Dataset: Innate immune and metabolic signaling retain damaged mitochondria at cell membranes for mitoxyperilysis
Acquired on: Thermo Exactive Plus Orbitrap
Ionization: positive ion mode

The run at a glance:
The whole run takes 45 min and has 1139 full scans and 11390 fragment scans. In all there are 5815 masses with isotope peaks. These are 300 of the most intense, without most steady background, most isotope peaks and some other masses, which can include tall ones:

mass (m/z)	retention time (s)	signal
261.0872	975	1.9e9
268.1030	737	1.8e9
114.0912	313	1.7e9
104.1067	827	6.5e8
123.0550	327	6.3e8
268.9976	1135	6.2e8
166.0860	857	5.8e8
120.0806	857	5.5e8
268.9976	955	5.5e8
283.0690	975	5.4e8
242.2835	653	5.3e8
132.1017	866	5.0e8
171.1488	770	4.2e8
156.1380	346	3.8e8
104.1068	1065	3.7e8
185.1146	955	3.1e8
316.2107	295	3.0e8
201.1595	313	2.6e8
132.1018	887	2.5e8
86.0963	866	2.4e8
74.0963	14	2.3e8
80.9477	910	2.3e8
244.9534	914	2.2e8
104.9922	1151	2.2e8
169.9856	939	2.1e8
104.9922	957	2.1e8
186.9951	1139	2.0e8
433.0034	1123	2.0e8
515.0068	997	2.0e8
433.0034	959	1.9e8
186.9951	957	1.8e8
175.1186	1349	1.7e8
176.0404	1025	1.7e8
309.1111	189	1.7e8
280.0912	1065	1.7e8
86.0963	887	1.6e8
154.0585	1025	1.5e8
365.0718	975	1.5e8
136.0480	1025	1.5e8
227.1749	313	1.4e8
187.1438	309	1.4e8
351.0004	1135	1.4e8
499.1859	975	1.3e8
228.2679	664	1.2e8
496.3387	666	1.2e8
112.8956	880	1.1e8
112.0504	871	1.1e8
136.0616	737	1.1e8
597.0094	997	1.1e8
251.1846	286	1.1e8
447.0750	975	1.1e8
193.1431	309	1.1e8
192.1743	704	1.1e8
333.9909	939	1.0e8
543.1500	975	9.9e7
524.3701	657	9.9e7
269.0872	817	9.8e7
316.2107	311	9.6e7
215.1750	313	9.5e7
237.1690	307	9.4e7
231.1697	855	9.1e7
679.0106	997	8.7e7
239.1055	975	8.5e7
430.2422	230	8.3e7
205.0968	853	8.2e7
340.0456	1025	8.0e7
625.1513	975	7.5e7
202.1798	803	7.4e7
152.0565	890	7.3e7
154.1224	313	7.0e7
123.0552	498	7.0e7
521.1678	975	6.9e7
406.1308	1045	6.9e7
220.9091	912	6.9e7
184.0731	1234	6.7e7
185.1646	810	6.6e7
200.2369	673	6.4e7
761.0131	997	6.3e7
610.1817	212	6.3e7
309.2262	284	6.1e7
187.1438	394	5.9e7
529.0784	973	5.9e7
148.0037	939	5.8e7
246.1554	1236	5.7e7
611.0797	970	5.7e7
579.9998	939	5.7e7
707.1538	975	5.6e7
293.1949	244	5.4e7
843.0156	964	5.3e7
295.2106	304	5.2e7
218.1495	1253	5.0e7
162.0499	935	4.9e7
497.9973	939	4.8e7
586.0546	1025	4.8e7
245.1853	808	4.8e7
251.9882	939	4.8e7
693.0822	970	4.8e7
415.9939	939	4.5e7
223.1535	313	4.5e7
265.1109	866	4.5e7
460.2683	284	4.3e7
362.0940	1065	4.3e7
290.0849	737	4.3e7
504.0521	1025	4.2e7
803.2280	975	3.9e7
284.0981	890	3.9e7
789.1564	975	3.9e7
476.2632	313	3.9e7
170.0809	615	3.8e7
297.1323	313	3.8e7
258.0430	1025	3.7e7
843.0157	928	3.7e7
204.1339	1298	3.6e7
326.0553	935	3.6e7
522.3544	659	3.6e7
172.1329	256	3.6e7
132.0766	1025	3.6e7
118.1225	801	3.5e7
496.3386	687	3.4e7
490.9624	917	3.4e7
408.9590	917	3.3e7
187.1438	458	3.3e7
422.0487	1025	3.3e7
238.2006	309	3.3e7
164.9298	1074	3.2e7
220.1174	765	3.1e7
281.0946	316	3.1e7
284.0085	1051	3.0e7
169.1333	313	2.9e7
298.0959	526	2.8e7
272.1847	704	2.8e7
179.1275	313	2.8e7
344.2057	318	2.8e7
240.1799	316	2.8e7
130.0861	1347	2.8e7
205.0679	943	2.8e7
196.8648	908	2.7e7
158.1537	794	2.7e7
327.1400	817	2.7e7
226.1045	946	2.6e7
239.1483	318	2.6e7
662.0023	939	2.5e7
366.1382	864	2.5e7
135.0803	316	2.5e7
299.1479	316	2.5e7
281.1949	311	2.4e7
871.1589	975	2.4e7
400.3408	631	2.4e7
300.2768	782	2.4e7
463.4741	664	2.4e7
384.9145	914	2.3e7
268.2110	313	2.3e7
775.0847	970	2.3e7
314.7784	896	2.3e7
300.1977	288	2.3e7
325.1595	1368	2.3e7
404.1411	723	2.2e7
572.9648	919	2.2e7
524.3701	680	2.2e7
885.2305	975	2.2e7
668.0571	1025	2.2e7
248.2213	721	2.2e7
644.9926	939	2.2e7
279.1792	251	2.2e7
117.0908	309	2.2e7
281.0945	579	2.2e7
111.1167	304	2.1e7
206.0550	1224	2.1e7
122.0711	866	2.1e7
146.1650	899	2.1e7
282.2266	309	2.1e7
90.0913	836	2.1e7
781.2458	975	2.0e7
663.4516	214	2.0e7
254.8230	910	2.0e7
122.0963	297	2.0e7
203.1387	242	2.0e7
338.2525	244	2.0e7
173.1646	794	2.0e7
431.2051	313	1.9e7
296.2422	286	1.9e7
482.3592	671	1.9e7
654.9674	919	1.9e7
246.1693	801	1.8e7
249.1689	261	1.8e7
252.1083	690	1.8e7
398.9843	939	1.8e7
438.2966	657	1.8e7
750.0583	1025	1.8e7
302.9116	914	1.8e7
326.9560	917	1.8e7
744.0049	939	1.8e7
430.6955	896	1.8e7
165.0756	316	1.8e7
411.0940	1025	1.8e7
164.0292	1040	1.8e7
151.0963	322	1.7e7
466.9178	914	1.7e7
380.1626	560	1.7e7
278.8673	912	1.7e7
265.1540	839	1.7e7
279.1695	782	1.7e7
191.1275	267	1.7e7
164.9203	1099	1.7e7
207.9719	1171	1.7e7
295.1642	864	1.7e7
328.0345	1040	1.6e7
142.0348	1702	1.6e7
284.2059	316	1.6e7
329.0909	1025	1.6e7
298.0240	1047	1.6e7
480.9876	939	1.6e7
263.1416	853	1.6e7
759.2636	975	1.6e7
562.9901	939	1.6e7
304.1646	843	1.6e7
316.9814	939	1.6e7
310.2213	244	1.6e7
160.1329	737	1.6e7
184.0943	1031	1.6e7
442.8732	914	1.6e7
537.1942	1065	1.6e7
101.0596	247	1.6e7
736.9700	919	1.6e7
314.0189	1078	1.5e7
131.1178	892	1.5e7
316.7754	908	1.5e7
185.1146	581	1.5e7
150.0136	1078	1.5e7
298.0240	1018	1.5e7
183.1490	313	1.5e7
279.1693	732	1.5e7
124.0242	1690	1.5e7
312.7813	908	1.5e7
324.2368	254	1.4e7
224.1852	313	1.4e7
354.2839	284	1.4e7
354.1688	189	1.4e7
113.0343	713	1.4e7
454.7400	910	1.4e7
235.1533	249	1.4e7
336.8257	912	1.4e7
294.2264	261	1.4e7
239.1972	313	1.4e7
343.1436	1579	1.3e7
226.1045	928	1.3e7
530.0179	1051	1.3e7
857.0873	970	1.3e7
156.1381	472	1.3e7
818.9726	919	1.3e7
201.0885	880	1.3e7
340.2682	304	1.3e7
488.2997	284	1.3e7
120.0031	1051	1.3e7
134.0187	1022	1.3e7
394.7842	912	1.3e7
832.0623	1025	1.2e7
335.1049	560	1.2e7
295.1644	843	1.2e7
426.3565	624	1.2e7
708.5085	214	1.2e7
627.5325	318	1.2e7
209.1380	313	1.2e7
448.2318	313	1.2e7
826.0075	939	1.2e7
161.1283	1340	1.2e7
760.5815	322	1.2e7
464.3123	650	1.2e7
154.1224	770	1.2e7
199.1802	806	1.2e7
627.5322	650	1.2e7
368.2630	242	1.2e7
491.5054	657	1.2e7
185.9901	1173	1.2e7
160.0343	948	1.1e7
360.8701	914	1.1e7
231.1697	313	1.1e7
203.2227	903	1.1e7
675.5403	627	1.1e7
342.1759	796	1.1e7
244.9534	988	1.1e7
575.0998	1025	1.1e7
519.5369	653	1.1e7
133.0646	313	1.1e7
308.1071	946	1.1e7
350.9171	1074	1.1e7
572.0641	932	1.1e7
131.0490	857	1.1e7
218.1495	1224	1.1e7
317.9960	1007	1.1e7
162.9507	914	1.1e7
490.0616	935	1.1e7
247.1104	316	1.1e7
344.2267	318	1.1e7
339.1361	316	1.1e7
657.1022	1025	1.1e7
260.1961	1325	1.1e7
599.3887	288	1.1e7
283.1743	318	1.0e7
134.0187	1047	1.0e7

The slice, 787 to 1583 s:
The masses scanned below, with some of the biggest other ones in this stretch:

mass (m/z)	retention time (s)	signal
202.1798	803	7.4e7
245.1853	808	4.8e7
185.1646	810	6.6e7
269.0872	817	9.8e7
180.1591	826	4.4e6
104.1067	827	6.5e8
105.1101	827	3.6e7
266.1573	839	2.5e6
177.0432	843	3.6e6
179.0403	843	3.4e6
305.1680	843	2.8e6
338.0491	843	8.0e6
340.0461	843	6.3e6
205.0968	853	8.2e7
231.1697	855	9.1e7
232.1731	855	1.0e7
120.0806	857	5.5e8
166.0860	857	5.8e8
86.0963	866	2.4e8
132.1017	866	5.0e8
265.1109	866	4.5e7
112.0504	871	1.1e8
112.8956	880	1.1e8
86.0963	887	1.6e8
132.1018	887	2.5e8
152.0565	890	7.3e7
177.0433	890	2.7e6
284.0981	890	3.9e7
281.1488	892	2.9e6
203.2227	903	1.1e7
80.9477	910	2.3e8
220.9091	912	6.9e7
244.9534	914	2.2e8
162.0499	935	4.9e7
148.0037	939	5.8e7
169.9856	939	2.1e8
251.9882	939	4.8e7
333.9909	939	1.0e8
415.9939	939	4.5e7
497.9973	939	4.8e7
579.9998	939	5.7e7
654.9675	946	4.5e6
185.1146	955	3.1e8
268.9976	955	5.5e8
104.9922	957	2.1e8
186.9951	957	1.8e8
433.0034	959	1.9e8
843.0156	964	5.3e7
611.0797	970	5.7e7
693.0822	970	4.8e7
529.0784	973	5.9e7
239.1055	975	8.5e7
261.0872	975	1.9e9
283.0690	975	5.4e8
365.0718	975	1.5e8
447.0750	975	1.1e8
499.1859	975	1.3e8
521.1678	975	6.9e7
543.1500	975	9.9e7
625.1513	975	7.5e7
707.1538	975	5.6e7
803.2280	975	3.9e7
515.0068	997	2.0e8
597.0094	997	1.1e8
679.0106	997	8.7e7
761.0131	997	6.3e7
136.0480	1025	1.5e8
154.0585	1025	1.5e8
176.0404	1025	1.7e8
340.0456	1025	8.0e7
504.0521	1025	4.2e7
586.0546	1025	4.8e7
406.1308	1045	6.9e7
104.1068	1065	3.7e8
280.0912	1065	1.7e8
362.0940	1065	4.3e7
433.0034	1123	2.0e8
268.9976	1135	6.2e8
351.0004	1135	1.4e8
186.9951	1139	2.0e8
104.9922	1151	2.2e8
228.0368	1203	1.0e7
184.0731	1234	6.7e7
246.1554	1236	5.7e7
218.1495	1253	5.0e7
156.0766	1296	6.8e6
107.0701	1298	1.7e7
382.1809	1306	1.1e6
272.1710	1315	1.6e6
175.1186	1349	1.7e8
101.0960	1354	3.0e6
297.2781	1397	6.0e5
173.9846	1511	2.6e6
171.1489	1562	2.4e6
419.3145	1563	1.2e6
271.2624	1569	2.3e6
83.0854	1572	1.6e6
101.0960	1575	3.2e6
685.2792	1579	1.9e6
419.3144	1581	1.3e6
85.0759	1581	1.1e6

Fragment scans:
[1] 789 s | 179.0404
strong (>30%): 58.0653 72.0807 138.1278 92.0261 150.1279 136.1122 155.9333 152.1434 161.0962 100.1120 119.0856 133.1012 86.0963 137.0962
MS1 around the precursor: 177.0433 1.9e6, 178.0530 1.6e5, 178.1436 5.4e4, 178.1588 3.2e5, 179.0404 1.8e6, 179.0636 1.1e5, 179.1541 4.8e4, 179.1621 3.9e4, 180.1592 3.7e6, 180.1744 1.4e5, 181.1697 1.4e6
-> No annotation.

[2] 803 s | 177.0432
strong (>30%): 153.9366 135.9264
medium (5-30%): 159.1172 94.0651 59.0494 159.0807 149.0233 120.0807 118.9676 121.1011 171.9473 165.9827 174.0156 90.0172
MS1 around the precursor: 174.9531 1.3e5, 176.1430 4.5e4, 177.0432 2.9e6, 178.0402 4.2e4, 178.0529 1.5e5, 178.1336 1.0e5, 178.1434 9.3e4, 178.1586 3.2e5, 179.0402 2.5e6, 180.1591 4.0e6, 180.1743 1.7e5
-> By mass alone: 94.0651 C6H8N+, 59.0494 C3H7O+.

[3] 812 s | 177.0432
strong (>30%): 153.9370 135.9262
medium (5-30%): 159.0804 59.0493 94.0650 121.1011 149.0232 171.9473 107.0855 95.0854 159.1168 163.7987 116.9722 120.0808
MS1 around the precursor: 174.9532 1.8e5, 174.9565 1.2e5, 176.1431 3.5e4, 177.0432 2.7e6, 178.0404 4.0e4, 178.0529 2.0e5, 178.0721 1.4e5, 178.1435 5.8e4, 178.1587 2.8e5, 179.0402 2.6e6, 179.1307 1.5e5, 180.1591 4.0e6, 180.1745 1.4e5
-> By mass alone: 94.0650 C6H8N+, 59.0493 C3H7O+.

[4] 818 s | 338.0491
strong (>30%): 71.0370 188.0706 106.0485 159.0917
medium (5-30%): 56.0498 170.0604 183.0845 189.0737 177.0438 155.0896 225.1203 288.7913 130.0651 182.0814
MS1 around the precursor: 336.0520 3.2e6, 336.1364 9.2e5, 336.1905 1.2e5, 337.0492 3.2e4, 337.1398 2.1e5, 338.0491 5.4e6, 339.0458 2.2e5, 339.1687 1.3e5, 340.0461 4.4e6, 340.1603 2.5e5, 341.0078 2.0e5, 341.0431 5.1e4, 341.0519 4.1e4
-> By mass alone: 130.0651 C9H8N+, 56.0498 C3H6N+. Often a marker: 130.0651 (indole methylene); isomers are possible.

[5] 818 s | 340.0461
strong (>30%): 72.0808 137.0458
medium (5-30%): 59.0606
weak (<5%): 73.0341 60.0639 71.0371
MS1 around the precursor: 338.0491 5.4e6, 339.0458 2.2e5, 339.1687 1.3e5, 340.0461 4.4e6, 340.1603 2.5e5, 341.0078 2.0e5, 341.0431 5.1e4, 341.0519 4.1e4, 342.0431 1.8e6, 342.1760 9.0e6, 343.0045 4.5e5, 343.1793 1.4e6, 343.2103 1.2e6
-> By mass alone: 137.0458 C5H5N4O+, 72.0808 C4H10N+, 59.0606 C2H7N2+. Ranked ion formulas (unconfirmed): C12H12Cl2N7O+, score 0.16.

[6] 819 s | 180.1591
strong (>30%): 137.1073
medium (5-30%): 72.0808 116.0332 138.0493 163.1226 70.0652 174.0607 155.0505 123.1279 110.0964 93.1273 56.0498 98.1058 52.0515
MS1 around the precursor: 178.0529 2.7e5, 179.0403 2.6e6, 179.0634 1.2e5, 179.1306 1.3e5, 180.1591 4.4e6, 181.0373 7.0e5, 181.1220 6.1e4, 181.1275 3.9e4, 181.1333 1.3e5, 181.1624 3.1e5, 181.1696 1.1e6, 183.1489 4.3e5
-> Unknown.

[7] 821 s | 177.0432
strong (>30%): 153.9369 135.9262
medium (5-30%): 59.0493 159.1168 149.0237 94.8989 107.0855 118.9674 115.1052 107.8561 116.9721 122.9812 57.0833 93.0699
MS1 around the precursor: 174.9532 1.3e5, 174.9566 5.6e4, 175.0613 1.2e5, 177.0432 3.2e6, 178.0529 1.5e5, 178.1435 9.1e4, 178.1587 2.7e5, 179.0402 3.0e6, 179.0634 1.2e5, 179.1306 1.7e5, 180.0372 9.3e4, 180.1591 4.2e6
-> By mass alone: 59.0493 C3H7O+.

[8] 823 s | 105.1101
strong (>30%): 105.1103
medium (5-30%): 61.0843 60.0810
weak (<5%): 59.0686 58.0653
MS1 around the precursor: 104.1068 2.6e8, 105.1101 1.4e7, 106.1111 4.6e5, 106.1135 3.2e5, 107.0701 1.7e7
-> The ion is C5H14NO+. The selected precursor is its M+1 isotope peak.

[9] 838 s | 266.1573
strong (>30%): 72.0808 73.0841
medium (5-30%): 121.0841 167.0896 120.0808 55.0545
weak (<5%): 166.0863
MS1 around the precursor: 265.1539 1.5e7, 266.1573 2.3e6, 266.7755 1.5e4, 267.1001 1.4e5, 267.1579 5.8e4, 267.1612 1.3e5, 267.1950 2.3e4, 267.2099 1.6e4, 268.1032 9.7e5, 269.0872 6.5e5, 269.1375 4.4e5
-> Likely Valylphenylalanine, CC(C)C(N)C(=O)NC(Cc1ccccc1)C(=O)O or a close isomer (C14H20N2O3, [M+H]+). The selected precursor is its M+1 isotope peak. Confidence 0.72.

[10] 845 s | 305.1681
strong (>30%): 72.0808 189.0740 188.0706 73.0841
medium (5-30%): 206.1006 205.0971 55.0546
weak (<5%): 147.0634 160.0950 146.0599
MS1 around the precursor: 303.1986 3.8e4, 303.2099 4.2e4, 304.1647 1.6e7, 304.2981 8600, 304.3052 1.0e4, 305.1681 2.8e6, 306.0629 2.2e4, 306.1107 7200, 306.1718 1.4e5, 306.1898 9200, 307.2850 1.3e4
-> Likely Val-trp, CC(C)C(N)C(=O)NC(Cc1c[nH]c2ccccc12)C(=O)O or a close isomer (C16H21N3O3, [M+H]+). The selected precursor is its M+1 isotope peak. Confidence 0.82.

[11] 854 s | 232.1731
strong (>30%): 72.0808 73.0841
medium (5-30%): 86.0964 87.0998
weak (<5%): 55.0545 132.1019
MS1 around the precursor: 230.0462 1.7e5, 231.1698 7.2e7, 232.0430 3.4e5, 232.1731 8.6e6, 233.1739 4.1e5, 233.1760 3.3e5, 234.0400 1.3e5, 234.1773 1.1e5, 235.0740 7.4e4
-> Ion C11H23N2O3+, likely [M+H]+ of C11H22N2O3; structure open. The selected precursor is its M+1 isotope peak. Confidence 0.93.

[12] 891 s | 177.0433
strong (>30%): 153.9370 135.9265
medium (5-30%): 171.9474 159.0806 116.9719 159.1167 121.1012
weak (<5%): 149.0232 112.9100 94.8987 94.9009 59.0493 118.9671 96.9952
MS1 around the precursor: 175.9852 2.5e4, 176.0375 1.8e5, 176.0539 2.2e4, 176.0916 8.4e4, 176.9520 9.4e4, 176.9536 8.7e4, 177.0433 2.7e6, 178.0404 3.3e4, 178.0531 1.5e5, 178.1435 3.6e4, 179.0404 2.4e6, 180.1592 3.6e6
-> Not annotated.

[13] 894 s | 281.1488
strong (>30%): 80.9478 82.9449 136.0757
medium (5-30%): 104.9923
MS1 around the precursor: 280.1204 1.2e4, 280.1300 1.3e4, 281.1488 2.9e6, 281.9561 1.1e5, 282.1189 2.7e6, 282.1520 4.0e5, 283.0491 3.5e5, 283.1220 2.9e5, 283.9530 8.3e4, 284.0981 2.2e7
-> The ion is C14H21N2O4+. A better scan would help confirm this. Some main peaks are unassigned, so the spectrum may be mixed.

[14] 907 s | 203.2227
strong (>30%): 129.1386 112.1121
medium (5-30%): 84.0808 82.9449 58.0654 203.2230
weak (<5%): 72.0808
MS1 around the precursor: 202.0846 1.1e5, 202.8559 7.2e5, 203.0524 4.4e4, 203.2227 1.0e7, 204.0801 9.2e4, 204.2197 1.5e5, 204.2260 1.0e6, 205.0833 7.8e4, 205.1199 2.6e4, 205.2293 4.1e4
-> Ion C10H27N4+, likely [M+H]+ of C10H26N4; structure open. Confidence 1.00.
Annotated peaks: 58.0654 = C3H8N+; 72.0808 = C4H10N+; 84.0808 = C5H10N+; 129.1386 = C7H17N2+ (C3H10N2 lost); 203.2230 = precursor

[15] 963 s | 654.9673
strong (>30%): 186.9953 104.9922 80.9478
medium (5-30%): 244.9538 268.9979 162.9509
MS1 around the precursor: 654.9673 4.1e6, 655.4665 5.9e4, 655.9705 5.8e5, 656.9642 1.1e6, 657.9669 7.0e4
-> Likely salt cluster ion: C14H21O14ClNa9+. Confidence 0.92.

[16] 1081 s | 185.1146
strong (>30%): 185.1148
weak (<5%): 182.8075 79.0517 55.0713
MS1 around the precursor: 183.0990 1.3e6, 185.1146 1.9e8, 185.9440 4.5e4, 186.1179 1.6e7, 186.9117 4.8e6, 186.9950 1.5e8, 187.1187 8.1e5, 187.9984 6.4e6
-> Tentative composition C8H18NaO3+.

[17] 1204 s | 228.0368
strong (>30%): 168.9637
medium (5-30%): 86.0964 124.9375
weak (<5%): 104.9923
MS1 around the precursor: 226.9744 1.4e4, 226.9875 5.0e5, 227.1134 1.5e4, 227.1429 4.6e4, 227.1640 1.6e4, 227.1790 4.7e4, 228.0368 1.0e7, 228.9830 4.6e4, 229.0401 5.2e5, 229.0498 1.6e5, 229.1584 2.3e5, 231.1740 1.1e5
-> Reads as inorganic or metal-containing ion. Confidence 0.80.

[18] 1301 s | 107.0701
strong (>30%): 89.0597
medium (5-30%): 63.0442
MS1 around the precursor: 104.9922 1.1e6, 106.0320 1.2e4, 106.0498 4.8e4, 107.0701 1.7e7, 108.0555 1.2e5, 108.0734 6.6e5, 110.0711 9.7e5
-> The ion is C4H11O3+. Confidence 1.00.
Chance of each structure for C4H10O3 [M+H]+: Diethylene glycol, OCCOCCO: 0.11; 1,2,4-Butanetriol, OCCC(O)CO: 0.06; other: 0.83
Annotated peaks: 63.0442 = C2H7O2+ (C2H4O lost); 89.0597 = C4H9O2+ (H2O lost)

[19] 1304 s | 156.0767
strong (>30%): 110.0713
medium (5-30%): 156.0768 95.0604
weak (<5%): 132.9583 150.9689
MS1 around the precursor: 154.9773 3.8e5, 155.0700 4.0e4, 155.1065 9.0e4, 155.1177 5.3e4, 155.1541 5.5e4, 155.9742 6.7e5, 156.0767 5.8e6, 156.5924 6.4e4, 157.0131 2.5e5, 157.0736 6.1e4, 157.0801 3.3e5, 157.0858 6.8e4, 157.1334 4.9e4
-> Tentatively histidine, NC(Cc1c[nH]cn1)C(=O)O (C6H9N3O2, [M+H]+). Confidence 0.67. Class: Carboxylic acids and derivatives.
Chance of each structure for C6H9N3O2 [M+H]+: histidine, NC(Cc1c[nH]cn1)C(=O)O: 0.67; other: 0.33
Annotated peaks: 95.0604 = C5H7N2+ (CH3NO2 lost); 110.0713 = C5H8N3+ (CH2O2 lost); 156.0768 = precursor

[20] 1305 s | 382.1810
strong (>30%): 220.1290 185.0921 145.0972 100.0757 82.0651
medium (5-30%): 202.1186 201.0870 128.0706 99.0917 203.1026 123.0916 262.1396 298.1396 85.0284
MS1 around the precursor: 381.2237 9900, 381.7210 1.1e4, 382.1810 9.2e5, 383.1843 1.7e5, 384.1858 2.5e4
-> Ion C14H28N3O9+, likely [M+H]+ of C14H27N3O9; structure open. Confidence 1.00.
Annotated peaks: 82.0651 = C5H8N+; 85.0284 = C4H5O2+; 99.0917 = C5H11N2+; 100.0757 = C5H10NO+; 123.0916 = C7H11N2+; 128.0706 = C6H10NO2+; 145.0972 = C6H13N2O2+; 185.0921 = C8H13N2O3+; 201.0870 = C8H13N2O4+; 202.1186 = C8H16N3O3+; 203.1026 = C8H15N2O4+; 220.1290 = C8H18N3O4+; 262.1396 = C10H20N3O5+; 298.1396 = C13H20N3O5+

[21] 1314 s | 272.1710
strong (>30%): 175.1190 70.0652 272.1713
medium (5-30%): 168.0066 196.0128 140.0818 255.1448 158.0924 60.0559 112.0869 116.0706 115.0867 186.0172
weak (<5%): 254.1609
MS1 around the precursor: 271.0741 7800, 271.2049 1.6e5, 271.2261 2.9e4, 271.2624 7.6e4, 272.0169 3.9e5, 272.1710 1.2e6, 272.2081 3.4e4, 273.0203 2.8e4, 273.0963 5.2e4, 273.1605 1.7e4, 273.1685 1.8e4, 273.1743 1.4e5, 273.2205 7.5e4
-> [M+H]+ of C11H21N5O3; a weak lead is Prolylarginine, N=C(N)NCCCC(NC(=O)C1CCCN1)C(=O)O or something close to it. Confidence 0.61.
Annotated peaks: 70.0652 = C4H8N+; 112.0869 = C5H10N3+; 115.0867 = C5H11N2O+; 116.0706 = C5H10NO2+; 140.0818 = C6H10N3O+; 158.0924 = C6H12N3O2+; 175.1190 = C6H15N4O2+ (C5H7NO lost); 254.1609 = C11H20N5O2+ (H2O lost); 255.1448 = C11H19N4O3+ (NH3 lost); 272.1713 = precursor

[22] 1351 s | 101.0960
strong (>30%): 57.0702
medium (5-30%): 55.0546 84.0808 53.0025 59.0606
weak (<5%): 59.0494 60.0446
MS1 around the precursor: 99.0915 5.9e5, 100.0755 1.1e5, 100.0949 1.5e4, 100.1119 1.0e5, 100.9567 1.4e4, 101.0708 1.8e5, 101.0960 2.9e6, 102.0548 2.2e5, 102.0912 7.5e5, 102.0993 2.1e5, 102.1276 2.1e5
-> Precursor loses C2H6O to 55.0546. By mass alone: 59.0606 C2H7N2+, 57.0702 C4H9+, 55.0546 C4H7+.

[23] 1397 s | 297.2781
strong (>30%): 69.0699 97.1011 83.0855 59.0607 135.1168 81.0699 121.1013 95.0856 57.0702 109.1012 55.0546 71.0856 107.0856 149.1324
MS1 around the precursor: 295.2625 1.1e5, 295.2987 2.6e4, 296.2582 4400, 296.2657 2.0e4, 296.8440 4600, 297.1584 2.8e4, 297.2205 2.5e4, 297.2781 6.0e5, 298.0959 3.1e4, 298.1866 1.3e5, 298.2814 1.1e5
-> A weak lead: FA 18:1 methyl ester, C19H36O2, [M+H]+. Confidence 0.63.
Annotated peaks: 55.0546 = C4H7+; 57.0702 = C4H9+; 69.0699 = C5H9+; 71.0856 = C5H11+; 81.0699 = C6H9+; 83.0855 = C6H11+; 95.0856 = C7H11+; 97.1011 = C7H13+; 107.0856 = C8H11+; 109.1012 = C8H13+; 121.1013 = C9H13+; 135.1168 = C10H15+; 149.1324 = C11H17+

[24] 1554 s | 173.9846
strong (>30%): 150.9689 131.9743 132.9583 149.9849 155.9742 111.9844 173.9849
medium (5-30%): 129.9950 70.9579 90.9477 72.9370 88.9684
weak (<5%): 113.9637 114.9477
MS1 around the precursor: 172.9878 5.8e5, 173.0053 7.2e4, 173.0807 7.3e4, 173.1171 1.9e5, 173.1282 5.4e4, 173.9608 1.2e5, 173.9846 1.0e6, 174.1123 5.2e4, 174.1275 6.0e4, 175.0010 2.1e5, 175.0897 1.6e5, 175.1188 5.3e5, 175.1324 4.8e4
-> Reads as inorganic or metal-containing ion. Confidence 0.80.

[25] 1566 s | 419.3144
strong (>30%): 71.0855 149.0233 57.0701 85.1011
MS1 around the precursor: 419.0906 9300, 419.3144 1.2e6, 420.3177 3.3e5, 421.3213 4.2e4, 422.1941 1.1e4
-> The ion is best explained as C26H43O4+.
Annotated peaks: 57.0701 = C4H9+; 71.0855 = C5H11+; 85.1011 = C6H13+; 149.0233 = C8H5O3+

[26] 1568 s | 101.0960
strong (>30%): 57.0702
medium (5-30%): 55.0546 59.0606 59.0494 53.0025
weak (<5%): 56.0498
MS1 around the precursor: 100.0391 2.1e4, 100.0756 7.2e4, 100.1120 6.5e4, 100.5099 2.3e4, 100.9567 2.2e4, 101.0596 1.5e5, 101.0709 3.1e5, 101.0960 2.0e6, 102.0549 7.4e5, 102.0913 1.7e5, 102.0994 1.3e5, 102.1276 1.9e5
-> Ion C6H13O+, likely [M+H]+ of C6H12O; structure open. Confidence 0.91.
Chance of each structure: n-Butyl vinyl ether, C=COCCCC as [M+H]+: 0.16; 2-Butoxyethanol, CCCCOCCO as [M+H-H2O]+: 0.04; 1-ethenoxy-2-methylpropane, C=COCC(C)C as [M+H]+: 0.04; 3-methylpentanal, CCC(C)CC=O as [M+H]+: 0.03; 3,3-Dimethylbutyraldehyde, CC(C)(C)CC=O as [M+H]+: 0.03; other: 0.70
Annotated peaks: 55.0546 = C4H7+ (C2H6O lost); 57.0702 = C4H9+ (C2H4O lost); 59.0494 = C3H7O+ (C3H6 lost)

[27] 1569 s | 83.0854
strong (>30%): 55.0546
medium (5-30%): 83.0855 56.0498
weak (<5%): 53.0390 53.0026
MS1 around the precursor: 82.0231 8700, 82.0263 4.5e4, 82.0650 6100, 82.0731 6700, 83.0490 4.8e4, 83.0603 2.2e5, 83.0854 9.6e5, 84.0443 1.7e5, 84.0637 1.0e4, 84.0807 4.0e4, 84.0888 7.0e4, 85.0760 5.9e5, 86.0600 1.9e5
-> The ion is C6H11+. Possibly formed in the source. Confidence 0.99.
Annotated peaks: 55.0546 = C4H7+ (C2H4 lost); 83.0855 = precursor

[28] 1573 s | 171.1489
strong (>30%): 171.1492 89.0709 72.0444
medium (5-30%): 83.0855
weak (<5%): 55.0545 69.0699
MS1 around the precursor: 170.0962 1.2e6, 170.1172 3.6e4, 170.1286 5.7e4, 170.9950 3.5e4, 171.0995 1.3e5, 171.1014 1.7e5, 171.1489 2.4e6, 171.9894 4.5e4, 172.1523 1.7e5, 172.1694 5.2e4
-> Ion C9H19N2O+, likely [M+H]+ of C9H18N2O; structure open. Confidence 0.90.
Chance of each structure for C9H18N2O [M+H]+: 3-Cyclohexyl-1,1-dimethylurea, CN(C)C(=O)NC1CCCCC1: 0.28; other: 0.72
Annotated peaks: 55.0545 = C4H7+; 72.0444 = C3H6NO+ (C6H13N lost); 83.0855 = C6H11+ (C3H8N2O lost); 89.0709 = C3H9N2O+ (C6H10 lost); 171.1492 = precursor

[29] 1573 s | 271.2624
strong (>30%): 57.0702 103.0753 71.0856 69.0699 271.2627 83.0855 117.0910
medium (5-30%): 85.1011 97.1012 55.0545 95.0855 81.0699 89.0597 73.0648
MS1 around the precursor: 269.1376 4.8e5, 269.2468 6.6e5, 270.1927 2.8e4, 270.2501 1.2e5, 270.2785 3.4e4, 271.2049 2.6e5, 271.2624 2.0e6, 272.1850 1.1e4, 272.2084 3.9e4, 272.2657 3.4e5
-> Ion C17H35O2+, likely [M+H]+ of C17H34O2; structure open. Confidence 0.99.
Chance of each structure for C17H34O2 [M+H]+: Methyl hexadecanoate, CCCCCCCCCCCCCCCC(=O)OC: 0.26; other: 0.74
Annotated peaks: 55.0545 = C4H7+; 57.0702 = C4H9+; 69.0699 = C5H9+; 71.0856 = C5H11+; 73.0648 = C4H9O+; 81.0699 = C6H9+; 83.0855 = C6H11+; 85.1011 = C6H13+; 95.0855 = C7H11+; 97.1012 = C7H13+; 103.0753 = C5H11O2+; 117.0910 = C6H13O2+; 271.2627 = precursor

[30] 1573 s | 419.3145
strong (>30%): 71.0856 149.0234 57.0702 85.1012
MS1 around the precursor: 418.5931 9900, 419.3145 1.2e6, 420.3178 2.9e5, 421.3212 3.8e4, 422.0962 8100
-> Precursor ion composition C26H43O4+; no structure assigned.
Annotated peaks: 57.0702 = C4H9+; 71.0856 = C5H11+; 85.1012 = C6H13+; 149.0234 = C8H5O3+

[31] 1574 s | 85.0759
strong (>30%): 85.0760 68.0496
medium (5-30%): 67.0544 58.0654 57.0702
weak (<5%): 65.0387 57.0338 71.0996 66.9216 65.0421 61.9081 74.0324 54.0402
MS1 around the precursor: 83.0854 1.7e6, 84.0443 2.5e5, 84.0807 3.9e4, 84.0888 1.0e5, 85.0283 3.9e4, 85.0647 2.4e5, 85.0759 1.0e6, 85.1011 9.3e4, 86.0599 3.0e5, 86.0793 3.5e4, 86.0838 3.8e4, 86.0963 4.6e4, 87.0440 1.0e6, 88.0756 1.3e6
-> Ion C4H9N2+, likely [M+H]+ of C4H8N2; structure open. Confidence 0.95.
Chance of each structure for C4H8N2 [M+H]+: 4-aminobutanenitrile, N#CCCCN: 0.11; other: 0.89
Annotated peaks: 58.0654 = C3H8N+ (HCN lost); 68.0496 = C4H6N+ (NH3 lost); 85.0760 = precursor

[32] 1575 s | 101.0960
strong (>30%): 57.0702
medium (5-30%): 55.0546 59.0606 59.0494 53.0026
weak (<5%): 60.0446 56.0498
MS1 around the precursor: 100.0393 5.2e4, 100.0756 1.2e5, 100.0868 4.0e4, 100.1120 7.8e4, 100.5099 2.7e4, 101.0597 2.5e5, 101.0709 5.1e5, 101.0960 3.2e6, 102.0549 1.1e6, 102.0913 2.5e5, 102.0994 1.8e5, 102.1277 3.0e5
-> Ion C6H13O+, likely [M+H]+ of C6H12O; structure open. Confidence 0.91. Class: Organooxygen compounds.
Chance of each structure: n-Butyl vinyl ether, C=COCCCC as [M+H]+: 0.16; 2-Butoxyethanol, CCCCOCCO as [M+H-H2O]+: 0.04; 1-ethenoxy-2-methylpropane, C=COCC(C)C as [M+H]+: 0.04; 3-methylpentanal, CCC(C)CC=O as [M+H]+: 0.03; 3,3-Dimethylbutyraldehyde, CC(C)(C)CC=O as [M+H]+: 0.03; other: 0.70
Annotated peaks: 55.0546 = C4H7+ (C2H6O lost); 57.0702 = C4H9+ (C2H4O lost); 59.0494 = C3H7O+ (C3H6 lost)

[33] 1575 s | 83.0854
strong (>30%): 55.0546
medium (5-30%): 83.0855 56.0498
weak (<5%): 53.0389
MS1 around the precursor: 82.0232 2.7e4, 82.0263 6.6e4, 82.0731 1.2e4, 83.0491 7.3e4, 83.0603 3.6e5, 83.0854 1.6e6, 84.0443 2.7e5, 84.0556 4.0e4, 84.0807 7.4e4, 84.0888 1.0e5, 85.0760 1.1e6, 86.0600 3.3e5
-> The ion is C6H11+. Possibly formed in the source. Confidence 0.99.
Annotated peaks: 55.0546 = C4H7+ (C2H4 lost); 83.0855 = precursor

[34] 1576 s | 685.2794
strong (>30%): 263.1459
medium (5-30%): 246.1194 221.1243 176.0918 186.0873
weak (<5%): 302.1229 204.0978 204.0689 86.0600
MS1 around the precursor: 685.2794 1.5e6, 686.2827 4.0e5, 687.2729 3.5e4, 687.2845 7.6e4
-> Formula only (level 4): C33H41FN6O7S, [M+H]+.
Annotated peaks: 176.0918 = C7H14NO4+; 186.0873 = C7H12N3O3+; 221.1243 = C7H17N4O4+; 246.1194 = C8H16N5O4+

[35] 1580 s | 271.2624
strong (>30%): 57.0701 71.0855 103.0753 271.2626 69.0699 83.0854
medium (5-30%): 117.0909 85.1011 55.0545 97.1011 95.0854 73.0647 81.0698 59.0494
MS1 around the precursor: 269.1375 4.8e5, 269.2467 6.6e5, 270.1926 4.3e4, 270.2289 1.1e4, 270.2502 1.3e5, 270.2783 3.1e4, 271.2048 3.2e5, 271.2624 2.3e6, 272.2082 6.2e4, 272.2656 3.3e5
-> Ion C17H35O2+, likely [M+H]+ of C17H34O2; structure open. Confidence 0.99.
Chance of each structure for C17H34O2 [M+H]+: Methyl hexadecanoate, CCCCCCCCCCCCCCCC(=O)OC: 0.26; other: 0.74
Annotated peaks: 55.0545 = C4H7+; 57.0701 = C4H9+; 59.0494 = C3H7O+; 69.0699 = C5H9+; 71.0855 = C5H11+; 73.0647 = C4H9O+; 81.0698 = C6H9+; 83.0854 = C6H11+; 85.1011 = C6H13+; 95.0854 = C7H11+; 97.1011 = C7H13+; 103.0753 = C5H11O2+; 117.0909 = C6H13O2+; 271.2626 = precursor

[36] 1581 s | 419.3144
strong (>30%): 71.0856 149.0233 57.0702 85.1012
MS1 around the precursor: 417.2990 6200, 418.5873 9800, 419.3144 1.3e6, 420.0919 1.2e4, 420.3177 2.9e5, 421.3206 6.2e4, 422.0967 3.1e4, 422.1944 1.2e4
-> The ion is best explained as C26H43O4+.
Annotated peaks: 57.0702 = C4H9+; 71.0856 = C5H11+; 85.1012 = C6H13+; 149.0233 = C8H5O3+

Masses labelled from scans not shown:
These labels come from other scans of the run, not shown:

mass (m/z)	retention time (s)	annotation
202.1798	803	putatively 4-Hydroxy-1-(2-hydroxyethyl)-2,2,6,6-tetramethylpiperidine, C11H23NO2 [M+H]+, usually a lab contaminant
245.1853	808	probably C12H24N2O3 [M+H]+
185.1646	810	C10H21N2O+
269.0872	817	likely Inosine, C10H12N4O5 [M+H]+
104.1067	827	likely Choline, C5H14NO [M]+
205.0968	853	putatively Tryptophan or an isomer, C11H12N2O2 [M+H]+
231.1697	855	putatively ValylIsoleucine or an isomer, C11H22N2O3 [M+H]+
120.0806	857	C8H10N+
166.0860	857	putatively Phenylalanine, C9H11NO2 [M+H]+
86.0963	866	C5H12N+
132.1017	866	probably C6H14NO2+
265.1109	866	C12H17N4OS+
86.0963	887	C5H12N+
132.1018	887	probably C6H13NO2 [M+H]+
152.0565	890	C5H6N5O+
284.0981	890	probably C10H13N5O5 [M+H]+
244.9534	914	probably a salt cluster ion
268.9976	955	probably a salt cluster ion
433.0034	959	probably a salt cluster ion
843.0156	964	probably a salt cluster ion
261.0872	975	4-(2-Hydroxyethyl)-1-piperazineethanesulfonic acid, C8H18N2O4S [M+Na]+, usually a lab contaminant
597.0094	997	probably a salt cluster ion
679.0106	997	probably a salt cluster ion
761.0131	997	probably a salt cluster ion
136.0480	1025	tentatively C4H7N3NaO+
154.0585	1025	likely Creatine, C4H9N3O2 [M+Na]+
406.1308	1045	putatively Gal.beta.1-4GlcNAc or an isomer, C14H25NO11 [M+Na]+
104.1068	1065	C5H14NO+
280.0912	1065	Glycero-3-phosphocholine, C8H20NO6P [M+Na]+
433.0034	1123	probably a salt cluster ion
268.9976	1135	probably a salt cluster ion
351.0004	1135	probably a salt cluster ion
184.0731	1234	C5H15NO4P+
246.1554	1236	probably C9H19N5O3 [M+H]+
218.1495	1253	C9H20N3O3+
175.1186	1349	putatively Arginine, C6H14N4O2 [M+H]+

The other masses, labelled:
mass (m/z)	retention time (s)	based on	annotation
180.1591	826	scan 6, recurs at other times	unknown (perhaps background, or a peak's tail)
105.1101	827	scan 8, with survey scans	probably an isotope peak of 104.1067
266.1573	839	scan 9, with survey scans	probably an isotope peak of 265.1540
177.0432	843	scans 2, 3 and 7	unknown
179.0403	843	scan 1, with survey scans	probably an isotope peak of 177.0432
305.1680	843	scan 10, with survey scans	probably an isotope peak of 304.1646
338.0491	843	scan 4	unknown
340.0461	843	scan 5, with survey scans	probably an isotope peak of 338.0491
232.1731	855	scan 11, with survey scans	probably an isotope peak of 231.1697
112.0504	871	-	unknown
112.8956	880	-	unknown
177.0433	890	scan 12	unknown
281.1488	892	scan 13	probably C14H21N2O4+ (the spectrum may be mixed)
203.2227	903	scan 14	probably C10H26N4 [M+H]+
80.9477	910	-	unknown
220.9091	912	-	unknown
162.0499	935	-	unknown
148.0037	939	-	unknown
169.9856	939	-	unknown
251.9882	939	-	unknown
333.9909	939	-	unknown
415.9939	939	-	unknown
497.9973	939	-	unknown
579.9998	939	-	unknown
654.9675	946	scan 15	probably a salt cluster ion
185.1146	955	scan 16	tentatively C8H18NaO3+
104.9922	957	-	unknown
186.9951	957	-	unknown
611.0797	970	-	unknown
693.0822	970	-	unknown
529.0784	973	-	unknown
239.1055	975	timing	probably [M+H]+ of the molecule that gives 261.0872 (C8H18N2O4S), usually a lab contaminant
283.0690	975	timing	probably [M+2Na-H]+ of the molecule that gives 261.0872 (C8H18N2O4S), usually a lab contaminant
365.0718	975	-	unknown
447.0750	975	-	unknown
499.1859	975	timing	probably [2M+Na]+ of the molecule that gives 261.0872 (C8H18N2O4S), usually a lab contaminant
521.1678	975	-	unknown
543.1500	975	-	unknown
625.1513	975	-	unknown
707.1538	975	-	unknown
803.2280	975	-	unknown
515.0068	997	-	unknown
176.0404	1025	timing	probably [M+2Na-H]+ of the molecule that gives 154.0585 (likely Creatine)
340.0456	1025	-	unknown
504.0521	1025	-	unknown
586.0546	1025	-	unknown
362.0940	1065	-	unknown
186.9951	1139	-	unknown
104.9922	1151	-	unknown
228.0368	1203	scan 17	probably an inorganic or metal-containing ion
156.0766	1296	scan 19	tentatively histidine, C6H9N3O2 [M+H]+
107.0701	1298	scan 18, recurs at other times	C4H11O3+ (perhaps background, or a peak's tail)
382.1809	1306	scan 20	probably C14H27N3O9 [M+H]+
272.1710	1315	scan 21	tentatively Prolylarginine or an isomer, C11H21N5O3 [M+H]+
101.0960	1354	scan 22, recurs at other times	unknown (perhaps background, or a peak's tail)
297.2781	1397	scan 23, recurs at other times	tentatively FA 18:1 methyl ester, C19H36O2 [M+H]+ (perhaps background, or a peak's tail)
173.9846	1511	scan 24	probably an inorganic or metal-containing ion
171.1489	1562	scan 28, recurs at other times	probably C9H18N2O [M+H]+ (perhaps background, or a peak's tail)
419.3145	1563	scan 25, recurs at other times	C26H43O4+ (perhaps background, or a peak's tail)
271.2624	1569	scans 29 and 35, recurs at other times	probably C17H34O2 [M+H]+ (perhaps background, or a peak's tail)
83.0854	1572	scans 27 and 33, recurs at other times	C6H11+ (perhaps background, or a peak's tail)
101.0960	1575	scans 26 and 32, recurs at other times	probably C6H12O [M+H]+ (perhaps background, or a peak's tail)
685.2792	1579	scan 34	probably C33H41FN6O7S [M+H]+
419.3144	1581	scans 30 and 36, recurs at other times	C26H43O4+ (perhaps background, or a peak's tail)
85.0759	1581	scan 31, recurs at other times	probably C4H8N2 [M+H]+ (perhaps background, or a peak's tail)

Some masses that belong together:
- At 975 s, 4 masses probably come from one molecule, 4-(2-Hydroxyethyl)-1-piperazineethanesulfonic acid (C8H18N2O4S), usually a lab contaminant: 261.0872 [M+Na]+, 239.1055 [M+H]+, 283.0690 [M+2Na-H]+ and 499.1859 [2M+Na]+.
- At 1025 s, 2 masses probably come from one molecule, likely Creatine (C4H9N3O2): 154.0585 [M+Na]+ and 176.0404 [M+2Na-H]+.